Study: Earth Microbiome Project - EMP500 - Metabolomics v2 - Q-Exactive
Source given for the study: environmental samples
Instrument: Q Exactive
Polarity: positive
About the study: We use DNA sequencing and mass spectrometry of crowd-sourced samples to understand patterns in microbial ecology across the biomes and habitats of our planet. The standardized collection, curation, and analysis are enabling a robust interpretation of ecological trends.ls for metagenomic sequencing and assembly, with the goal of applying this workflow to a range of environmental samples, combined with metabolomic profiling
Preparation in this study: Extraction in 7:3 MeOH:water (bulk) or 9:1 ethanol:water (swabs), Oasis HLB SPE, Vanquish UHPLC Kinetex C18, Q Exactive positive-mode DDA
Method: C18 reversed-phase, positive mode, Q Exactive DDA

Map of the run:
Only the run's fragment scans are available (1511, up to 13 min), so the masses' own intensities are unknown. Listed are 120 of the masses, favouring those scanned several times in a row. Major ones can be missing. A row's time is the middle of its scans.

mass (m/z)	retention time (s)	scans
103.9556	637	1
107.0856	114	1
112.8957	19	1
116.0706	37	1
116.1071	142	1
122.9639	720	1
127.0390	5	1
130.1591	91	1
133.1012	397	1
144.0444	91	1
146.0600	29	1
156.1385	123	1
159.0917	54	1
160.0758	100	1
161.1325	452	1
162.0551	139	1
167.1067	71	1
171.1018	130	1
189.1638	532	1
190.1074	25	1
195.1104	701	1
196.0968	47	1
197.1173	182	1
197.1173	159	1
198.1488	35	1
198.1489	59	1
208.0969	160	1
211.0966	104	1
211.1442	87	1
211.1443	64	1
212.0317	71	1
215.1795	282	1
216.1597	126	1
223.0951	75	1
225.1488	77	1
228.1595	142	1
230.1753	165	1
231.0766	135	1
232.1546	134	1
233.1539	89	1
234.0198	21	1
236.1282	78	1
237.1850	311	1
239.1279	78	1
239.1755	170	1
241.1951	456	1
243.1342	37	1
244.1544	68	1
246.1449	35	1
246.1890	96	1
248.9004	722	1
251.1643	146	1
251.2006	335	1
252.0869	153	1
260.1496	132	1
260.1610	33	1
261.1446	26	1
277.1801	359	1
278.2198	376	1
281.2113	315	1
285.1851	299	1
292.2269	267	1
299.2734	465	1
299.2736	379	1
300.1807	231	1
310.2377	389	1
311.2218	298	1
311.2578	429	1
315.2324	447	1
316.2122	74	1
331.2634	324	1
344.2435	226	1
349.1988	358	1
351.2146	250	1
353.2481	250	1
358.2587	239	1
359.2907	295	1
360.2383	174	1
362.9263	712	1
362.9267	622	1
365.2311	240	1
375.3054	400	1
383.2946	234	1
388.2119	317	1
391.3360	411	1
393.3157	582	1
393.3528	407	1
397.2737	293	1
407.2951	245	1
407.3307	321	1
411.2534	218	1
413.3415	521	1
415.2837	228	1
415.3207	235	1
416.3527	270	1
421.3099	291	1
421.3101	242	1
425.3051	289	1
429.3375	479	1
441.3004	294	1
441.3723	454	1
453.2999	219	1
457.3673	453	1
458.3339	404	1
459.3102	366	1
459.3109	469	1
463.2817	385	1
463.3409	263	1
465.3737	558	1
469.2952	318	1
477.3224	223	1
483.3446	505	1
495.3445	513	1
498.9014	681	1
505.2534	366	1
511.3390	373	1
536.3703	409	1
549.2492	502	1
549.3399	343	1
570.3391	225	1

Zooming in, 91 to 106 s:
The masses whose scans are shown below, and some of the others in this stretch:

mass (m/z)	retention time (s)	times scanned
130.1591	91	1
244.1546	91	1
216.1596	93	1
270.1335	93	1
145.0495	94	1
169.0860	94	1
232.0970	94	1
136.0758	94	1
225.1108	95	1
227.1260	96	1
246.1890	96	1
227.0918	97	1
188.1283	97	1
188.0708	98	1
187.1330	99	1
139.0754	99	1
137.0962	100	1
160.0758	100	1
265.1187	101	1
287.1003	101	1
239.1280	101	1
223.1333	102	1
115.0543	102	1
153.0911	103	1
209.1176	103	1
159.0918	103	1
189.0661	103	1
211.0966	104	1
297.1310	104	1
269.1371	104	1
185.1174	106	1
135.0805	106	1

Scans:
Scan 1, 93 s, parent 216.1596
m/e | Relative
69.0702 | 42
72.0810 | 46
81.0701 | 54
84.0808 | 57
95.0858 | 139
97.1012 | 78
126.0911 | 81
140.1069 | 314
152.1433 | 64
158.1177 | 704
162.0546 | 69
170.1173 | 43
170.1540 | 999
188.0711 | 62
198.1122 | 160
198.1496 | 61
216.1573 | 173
C11H22NO3+; most likely C11H21NO3 as [M+H]+. No structure assigned.
Peak assignments: 69.0702: C5H9+; 72.0810: C4H10N+; 81.0701: C6H9+; 84.0808: C5H10N+; 95.0858: C7H11+; 97.1012: C7H13+; 126.0911: C7H12NO+ (C4H10O2 lost); 140.1069: C8H14NO+ (C3H8O2 lost); 152.1433: C10H18N+ (CH2O2 + H2O lost); 158.1177: C8H16NO2+ (C3H6O lost); 170.1173: C9H16NO2+ (C2H6O lost); 170.1540: C10H20NO+ (CH2O2 lost); 198.1496: C11H20NO2+ (H2O lost); 216.1573: C11H22NO3+ (precursor)
Chance of each structure for C11H21NO3 [M+H]+: CCC(C)C(NC(C)CC(C)=O)C(=O)O 39%; CC(=O)CC(C)NC(CC(C)C)C(=O)O 26%; CC(=O)CC(C)NCCCCCC(=O)O 15%; none of these 20%

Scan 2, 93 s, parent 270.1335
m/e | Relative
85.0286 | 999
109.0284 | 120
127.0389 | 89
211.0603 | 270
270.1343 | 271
Ion formula C13H20NO5+; adduct and structure open.
Peak assignments: 85.0286: C4H5O2+; 109.0284: C6H5O2+; 127.0389: C6H7O3+; 211.0603: C10H11O5+ (C3H9N lost); 270.1343: C13H20NO5+ (precursor)

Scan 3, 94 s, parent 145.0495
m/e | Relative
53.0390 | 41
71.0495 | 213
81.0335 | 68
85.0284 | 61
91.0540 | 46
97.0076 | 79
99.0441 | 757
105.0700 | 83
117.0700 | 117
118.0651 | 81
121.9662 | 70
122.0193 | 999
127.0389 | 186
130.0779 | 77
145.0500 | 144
Ion formula C6H9O4+; adduct and structure open.
Peak assignments: 53.0390: C4H5+ (C2H4O4 lost); 71.0495: C4H7O+ (C2H2O3 lost); 81.0335: C5H5O+ (CH2O2 + H2O lost); 85.0284: C4H5O2+ (C2H4O2 lost); 99.0441: C5H7O2+ (CH2O2 lost); 127.0389: C6H7O3+ (H2O lost); 145.0500: C6H9O4+ (precursor)

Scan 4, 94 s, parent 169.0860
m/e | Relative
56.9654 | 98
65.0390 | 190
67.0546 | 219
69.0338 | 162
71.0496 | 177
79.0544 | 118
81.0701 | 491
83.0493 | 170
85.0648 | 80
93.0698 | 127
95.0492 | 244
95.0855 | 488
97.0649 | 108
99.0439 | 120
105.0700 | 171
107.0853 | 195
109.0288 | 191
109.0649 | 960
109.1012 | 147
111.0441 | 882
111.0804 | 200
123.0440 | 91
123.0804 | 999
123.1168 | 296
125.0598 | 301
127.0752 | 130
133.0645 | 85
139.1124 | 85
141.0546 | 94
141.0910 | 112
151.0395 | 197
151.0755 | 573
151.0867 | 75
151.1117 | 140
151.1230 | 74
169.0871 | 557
Ion formula C9H13O3+; adduct and structure open.
Peak assignments: 65.0390: C5H5+; 67.0546: C5H7+; 69.0338: C4H5O+; 71.0496: C4H7O+ (C5H6O2 lost); 79.0544: C6H7+ (C3H6O3 lost); 81.0701: C6H9+ (C3H4O3 lost); 83.0493: C5H7O+ (C4H6O2 lost); 85.0648: C5H9O+ (C4H4O2 lost); 93.0698: C7H9+ (C2H4O3 lost); 95.0492: C6H7O+ (C3H6O2 lost); 95.0855: C7H11+ (C2H2O3 lost); 97.0649: C6H9O+ (C3H4O2 lost); 99.0439: C5H7O2+ (C4H6O lost); 105.0700: C8H9+ (CH2O2 + H2O lost); 107.0853: C8H11+ (CH2O3 lost); 109.0288: C6H5O2+ (C3H8O lost); 109.0649: C7H9O+ (C2H4O2 lost); 111.0441: C6H7O2+ (C3H6O lost); 111.0804: C7H11O+ (C2H2O2 lost); 123.0440: C7H7O2+ (C2H6O lost); 123.0804: C8H11O+ (CH2O2 lost); 125.0598: C7H9O2+ (C2H4O lost); 127.0752: C7H11O2+ (C2H2O lost); 133.0645: C9H9O+ (2 H2O lost); 141.0546: C7H9O3+ (C2H4 lost); 141.0910: C8H13O2+ (CO lost); 151.0755: C9H11O2+ (H2O lost); 169.0871: C9H13O3+ (precursor)
Chance of each structure for C9H12O3 [M+H]+: 3-methyl-2-(3-oxobutyl)-2H-furan-5-one, CC(=O)CCC1OC(=O)C=C1C 18%; Epoxyoxophorone, CC1(C)CC(=O)C2OC2(C)C1=O 4%; 2-(3-oxobutyl)cyclopentane-1,3-dione, CC(=O)CCC1C(=O)CCC1=O 3%; CC(=O)CCC1=C(C)COC1=O (in silico) 3%; none of these 72%

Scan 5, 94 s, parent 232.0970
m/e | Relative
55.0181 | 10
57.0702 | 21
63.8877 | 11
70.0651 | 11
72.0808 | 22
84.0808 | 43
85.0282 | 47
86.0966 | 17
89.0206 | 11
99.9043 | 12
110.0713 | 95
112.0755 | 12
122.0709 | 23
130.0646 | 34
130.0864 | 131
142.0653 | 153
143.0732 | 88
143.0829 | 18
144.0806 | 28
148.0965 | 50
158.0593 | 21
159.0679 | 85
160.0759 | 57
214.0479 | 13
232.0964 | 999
C13H14NO3+; most likely C13H13NO3 as [M+H]+. No structure assigned. Class: Quinolines and derivatives.
Peak assignments: 55.0181: C3H3O+; 57.0702: C4H9+; 70.0651: C4H8N+; 84.0808: C5H10N+; 85.0282: C4H5O2+; 130.0646: C9H8N+; 142.0653: C10H8N+ (C3H6O3 lost); 143.0732: C10H9N+•; 144.0806: C10H10N+ (C3H4O3 lost); 158.0593: C10H8NO+ (C3H6O2 lost); 159.0679: C10H9NO+•; 160.0759: C10H10NO+ (C3H4O2 lost); 232.0964: C13H14NO3+ (precursor)

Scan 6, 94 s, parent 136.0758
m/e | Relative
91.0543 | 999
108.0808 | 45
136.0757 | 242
Ion formula C8H10NO+; adduct and structure open.
Peak assignments: 91.0543: C7H7+ (CH3NO lost); 108.0808: C7H10N+ (CO lost); 136.0757: C8H10NO+ (precursor)

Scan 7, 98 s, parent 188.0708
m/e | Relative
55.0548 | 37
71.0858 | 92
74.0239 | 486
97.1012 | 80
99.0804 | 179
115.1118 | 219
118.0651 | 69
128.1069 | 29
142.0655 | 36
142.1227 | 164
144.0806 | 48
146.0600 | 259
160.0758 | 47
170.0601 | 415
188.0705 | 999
Ion formula C11H10NO2+; adduct and structure open.
Peak assignments: 74.0239: C2H4NO2+; 118.0651: C8H8N+ (C3H2O2 lost); 142.0655: C10H8N+ (CH2O2 lost); 144.0806: C10H10N+ (CO2 lost); 146.0600: C9H8NO+ (C2H2O lost); 160.0758: C10H10NO+ (CO lost); 170.0601: C11H8NO+ (H2O lost); 188.0705: C11H10NO2+ (precursor)

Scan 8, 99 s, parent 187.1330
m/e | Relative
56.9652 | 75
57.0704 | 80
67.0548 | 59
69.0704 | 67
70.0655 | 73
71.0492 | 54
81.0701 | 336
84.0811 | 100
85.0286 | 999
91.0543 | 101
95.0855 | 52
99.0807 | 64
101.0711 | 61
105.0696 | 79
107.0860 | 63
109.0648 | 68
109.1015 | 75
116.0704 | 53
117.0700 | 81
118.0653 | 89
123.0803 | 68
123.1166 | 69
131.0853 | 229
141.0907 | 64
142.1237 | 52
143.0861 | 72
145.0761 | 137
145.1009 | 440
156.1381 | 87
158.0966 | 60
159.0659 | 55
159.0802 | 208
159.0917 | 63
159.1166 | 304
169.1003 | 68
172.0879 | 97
By mass alone: 141.0907 C8H13O2+, 116.0704 C5H10NO2+, 109.1015 C8H13+, 99.0807 C6H11O+, 95.0855 C7H11+, 85.0286 C4H5O2+, 81.0701 C6H9+, 71.0492 C4H7O+, 69.0704 C5H9+, 57.0704 C4H9+.

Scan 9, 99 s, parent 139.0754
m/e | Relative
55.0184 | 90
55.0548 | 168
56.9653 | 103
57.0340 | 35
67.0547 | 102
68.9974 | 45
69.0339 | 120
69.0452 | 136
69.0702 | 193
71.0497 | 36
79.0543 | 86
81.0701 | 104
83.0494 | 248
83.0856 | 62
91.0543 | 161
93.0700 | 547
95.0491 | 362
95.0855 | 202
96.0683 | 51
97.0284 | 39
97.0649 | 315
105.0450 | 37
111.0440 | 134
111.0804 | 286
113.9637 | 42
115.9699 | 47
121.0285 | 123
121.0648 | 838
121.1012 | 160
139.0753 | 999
Ion formula C8H11O2+; adduct and structure open.
Peak assignments: 55.0184: C3H3O+ (C5H8O lost); 55.0548: C4H7+ (C4H4O2 lost); 57.0340: C3H5O+ (C5H6O lost); 67.0547: C5H7+ (C3H4O2 lost); 68.9974: C3HO2+ (C5H10 lost); 69.0339: C4H5O+ (C4H6O lost); 69.0702: C5H9+ (C3H2O2 lost); 79.0543: C6H7+ (C2H4O2 lost); 81.0701: C6H9+ (C2H2O2 lost); 83.0494: C5H7O+ (C3H4O lost); 83.0856: C6H11+ (C2O2 lost); 91.0543: C7H7+ (CH4O2 lost); 93.0700: C7H9+ (CH2O2 lost); 95.0491: C6H7O+ (C2H4O lost); 95.0855: C7H11+ (CO2 lost); 97.0284: C5H5O2+ (C3H6 lost); 97.0649: C6H9O+ (C2H2O lost); 111.0440: C6H7O2+ (C2H4 lost); 111.0804: C7H11O+ (CO lost); 121.0648: C8H9O+ (H2O lost); 139.0753: C8H11O2+ (precursor)

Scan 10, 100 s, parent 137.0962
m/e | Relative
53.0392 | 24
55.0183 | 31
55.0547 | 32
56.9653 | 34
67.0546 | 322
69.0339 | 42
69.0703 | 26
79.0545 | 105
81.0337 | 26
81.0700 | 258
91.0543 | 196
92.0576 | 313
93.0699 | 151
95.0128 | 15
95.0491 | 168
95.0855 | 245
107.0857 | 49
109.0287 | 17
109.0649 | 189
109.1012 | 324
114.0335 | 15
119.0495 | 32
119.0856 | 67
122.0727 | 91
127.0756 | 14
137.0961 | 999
Ion formula C9H13O+; adduct and structure open.
Peak assignments: 53.0392: C4H5+ (C5H8O lost); 55.0183: C3H3O+ (C6H10 lost); 55.0547: C4H7+ (C5H6O lost); 67.0546: C5H7+ (C4H6O lost); 69.0339: C4H5O+ (C5H8 lost); 69.0703: C5H9+ (C4H4O lost); 79.0545: C6H7+ (C3H6O lost); 81.0337: C5H5O+ (C4H8 lost); 81.0700: C6H9+ (C3H4O lost); 91.0543: C7H7+ (C2H6O lost); 93.0699: C7H9+ (C2H4O lost); 95.0491: C6H7O+ (C3H6 lost); 95.0855: C7H11+ (C2H2O lost); 107.0857: C8H11+ (CH2O lost); 109.0649: C7H9O+ (C2H4 lost); 109.1012: C8H13+ (CO lost); 119.0856: C9H11+ (H2O lost); 122.0727: C8H10O+•; 137.0961: C9H13O+ (precursor)

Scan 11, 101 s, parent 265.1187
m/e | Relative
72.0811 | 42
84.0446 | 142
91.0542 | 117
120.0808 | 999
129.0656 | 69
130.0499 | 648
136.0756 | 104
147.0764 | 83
[M+H]+ of C13H16N2O4, probably Phenylacetylglutamine, NC(=O)CCC(NC(=O)Cc1ccccc1)C(=O)O. Class: Carboxylic acids and derivatives.
Peak assignments: 72.0811: C4H10N+; 84.0446: C4H6NO+; 91.0542: C7H7+ benzyl/tropylium; 120.0808: C8H10N+; 129.0656: C5H9N2O2+; 130.0499: C5H8NO3+ (*C(CCC(N)=O)C(=O)O); 136.0756: C8H10NO+ (*NC(=O)Cc1ccccc1); 147.0764: C5H11N2O3+ (*NC(CCC(N)=O)C(=O)O)
Chance of each structure for C13H16N2O4 [M+H]+: Phenylacetylglutamine, NC(=O)CCC(NC(=O)Cc1ccccc1)C(=O)O 82%; none of these 18%

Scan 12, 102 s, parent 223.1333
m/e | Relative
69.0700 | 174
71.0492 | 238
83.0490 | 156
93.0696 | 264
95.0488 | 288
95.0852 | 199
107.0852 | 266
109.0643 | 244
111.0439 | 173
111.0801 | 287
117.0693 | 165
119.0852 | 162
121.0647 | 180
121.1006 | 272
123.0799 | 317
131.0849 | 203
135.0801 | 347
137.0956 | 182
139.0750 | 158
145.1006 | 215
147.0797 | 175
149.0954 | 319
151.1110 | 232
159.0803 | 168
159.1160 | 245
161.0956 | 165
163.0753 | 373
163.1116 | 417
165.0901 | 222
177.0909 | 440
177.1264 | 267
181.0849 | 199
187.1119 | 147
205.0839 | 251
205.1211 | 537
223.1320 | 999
Neutral losses: 2 H2O to 187.1119, C2H6O to 177.0909, C2H4O2 to 163.1116. By mass alone: 163.1116 C11H15O+, 135.0801 C9H11O+, 121.0647 C8H9O+, 119.0852 C9H11+, 111.0801 C7H11O+, 111.0439 C6H7O2+, 109.0643 C7H9O+, 107.0852 C8H11+, 95.0852 C7H11+, 95.0488 C6H7O+, 93.0696 C7H9+, 83.0490 C5H7O+, 71.0492 C4H7O+, 69.0700 C5H9+.

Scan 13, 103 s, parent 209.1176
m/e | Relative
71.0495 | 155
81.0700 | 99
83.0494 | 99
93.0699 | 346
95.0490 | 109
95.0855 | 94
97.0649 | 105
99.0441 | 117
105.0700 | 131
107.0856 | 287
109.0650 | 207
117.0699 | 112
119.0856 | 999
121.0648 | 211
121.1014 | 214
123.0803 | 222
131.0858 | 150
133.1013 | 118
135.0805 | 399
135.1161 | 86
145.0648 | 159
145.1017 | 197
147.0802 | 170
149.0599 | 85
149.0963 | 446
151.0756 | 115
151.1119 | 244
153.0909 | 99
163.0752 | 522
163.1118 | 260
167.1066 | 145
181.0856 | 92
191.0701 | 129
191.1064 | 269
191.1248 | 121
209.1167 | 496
Ion formula C12H17O3+; adduct and structure open.
Peak assignments: 71.0495: C4H7O+; 81.0700: C6H9+; 83.0494: C5H7O+; 93.0699: C7H9+; 95.0490: C6H7O+; 95.0855: C7H11+; 97.0649: C6H9O+; 99.0441: C5H7O2+; 105.0700: C8H9+; 107.0856: C8H11+; 109.0650: C7H9O+; 117.0699: C9H9+ (C3H8O3 lost); 119.0856: C9H11+ (C3H6O3 lost); 121.0648: C8H9O+ (C4H8O2 lost); 123.0803: C8H11O+ (C4H6O2 lost); 135.0805: C9H11O+ (C3H6O2 lost); 145.0648: C10H9O+; 147.0802: C10H11O+ (C2H6O2 lost); 149.0599: C9H9O2+ (C3H8O lost); 149.0963: C10H13O+ (C2H4O2 lost); 151.0756: C9H11O2+ (C3H6O lost); 151.1119: C10H15O+ (C2H2O2 lost); 153.0909: C9H13O2+ (C3H4O lost); 163.0752: C10H11O2+ (C2H6O lost); 163.1118: C11H15O+ (CH2O2 lost); 167.1066: C10H15O2+ (C2H2O lost); 181.0856: C10H13O3+ (C2H4 lost); 191.1064: C12H15O2+ (H2O lost); 209.1167: C12H17O3+ (precursor)

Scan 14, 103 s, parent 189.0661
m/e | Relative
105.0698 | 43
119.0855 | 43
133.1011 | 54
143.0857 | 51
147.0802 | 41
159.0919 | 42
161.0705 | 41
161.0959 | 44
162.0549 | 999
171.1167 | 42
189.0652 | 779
Ion formula probably C10H9N2O2+. Another ion of the same compound would help confirm this.
Peak assignments: 105.0698: C8H9+ (C2N2O2 lost); 161.0705: C9H9N2O+ (CO lost); 162.0549: C9H8NO2+ (HCN lost); 189.0652: C10H9N2O2+ (precursor)

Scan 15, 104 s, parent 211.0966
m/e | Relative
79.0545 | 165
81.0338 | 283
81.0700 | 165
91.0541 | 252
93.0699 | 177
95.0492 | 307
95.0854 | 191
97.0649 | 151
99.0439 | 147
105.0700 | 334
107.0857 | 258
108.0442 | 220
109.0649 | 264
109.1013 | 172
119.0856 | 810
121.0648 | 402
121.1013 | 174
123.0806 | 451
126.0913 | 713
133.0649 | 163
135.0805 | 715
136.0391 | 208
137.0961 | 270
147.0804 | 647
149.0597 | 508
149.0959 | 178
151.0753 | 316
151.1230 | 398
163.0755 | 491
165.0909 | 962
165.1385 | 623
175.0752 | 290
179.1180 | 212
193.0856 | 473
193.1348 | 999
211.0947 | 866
Ion formula C11H15O4+; adduct and structure open.
Peak assignments: 79.0545: C6H7+; 81.0338: C5H5O+; 81.0700: C6H9+; 91.0541: C7H7+; 93.0699: C7H9+; 95.0492: C6H7O+; 95.0854: C7H11+; 97.0649: C6H9O+; 99.0439: C5H7O2+; 105.0700: C8H9+; 107.0857: C8H11+; 109.0649: C7H9O+; 109.1013: C8H13+; 119.0856: C9H11+ (C2H4O4 lost); 121.0648: C8H9O+ (C3H6O3 lost); 123.0806: C8H11O+ (C3H4O3 lost); 133.0649: C9H9O+ (C2H6O3 lost); 135.0805: C9H11O+ (C2H4O3 lost); 137.0961: C9H13O+ (C2H2O3 lost); 147.0804: C10H11O+ (CH2O2 + H2O lost); 149.0597: C9H9O2+ (C2H6O2 lost); 149.0959: C10H13O+ (CH2O3 lost); 151.0753: C9H11O2+ (C2H4O2 lost); 163.0755: C10H11O2+ (CH4O2 lost); 165.0909: C10H13O2+ (CH2O2 lost); 175.0752: C11H11O2+ (2 H2O lost); 193.0856: C11H13O3+ (H2O lost); 211.0947: C11H15O4+ (precursor)

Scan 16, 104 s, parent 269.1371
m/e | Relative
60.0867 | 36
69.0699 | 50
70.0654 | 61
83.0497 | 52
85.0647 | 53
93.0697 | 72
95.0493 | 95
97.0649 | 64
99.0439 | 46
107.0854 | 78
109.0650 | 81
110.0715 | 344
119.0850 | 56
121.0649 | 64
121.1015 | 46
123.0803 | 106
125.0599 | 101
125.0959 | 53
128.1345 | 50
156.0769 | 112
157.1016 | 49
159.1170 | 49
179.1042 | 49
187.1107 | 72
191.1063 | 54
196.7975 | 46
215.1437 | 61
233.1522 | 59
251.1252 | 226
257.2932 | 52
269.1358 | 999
Neutral losses: C6H10O4 to 123.0803, C6H10O5 to 107.0854. By mass alone: 157.1016 C12H13+, 156.0769 C6H10N3O2+, 125.0959 C8H13O+, 125.0599 C7H9O2+, 123.0803 C8H11O+, 121.0649 C8H9O+, 110.0715 C5H8N3+, 109.0650 C7H9O+, 107.0854 C8H11+, 99.0439 C5H7O2+, 97.0649 C6H9O+, 95.0493 C6H7O+, 93.0697 C7H9+, 85.0647 C5H9O+, 83.0497 C5H7O+, 70.0654 C4H8N+, 69.0699 C5H9+.

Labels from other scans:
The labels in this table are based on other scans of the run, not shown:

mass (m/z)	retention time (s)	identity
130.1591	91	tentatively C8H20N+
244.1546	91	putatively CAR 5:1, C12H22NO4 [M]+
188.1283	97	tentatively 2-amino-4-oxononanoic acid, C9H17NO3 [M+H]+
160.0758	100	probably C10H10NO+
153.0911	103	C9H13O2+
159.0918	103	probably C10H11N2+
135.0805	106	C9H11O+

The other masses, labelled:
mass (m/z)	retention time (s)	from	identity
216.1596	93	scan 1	probably C11H21NO3 [M+H]+
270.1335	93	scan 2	C13H20NO5+
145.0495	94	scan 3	C6H9O4+
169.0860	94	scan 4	C9H13O3+
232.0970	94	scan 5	probably C13H13NO3 [M+H]+
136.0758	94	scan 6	C8H10NO+
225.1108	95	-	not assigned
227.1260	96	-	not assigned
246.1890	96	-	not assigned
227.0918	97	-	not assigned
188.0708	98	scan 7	C11H10NO2+
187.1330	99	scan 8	not assigned
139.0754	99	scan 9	C8H11O2+
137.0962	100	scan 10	C9H13O+
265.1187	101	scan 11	likely Phenylacetylglutamine, C13H16N2O4 [M+H]+
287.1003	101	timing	probably [M+Na]+ of the molecule that gives 265.1187 (likely Phenylacetylglutamine)
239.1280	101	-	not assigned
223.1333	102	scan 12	not assigned
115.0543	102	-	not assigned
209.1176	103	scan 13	C12H17O3+
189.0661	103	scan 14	tentatively C10H9N2O2+
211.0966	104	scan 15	C11H15O4+
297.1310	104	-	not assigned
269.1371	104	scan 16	not assigned
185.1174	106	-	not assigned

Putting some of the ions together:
- At 101 s, 2 masses probably come from one molecule, likely Phenylacetylglutamine (C13H16N2O4): 265.1187 [M+H]+ and 287.1003 [M+Na]+.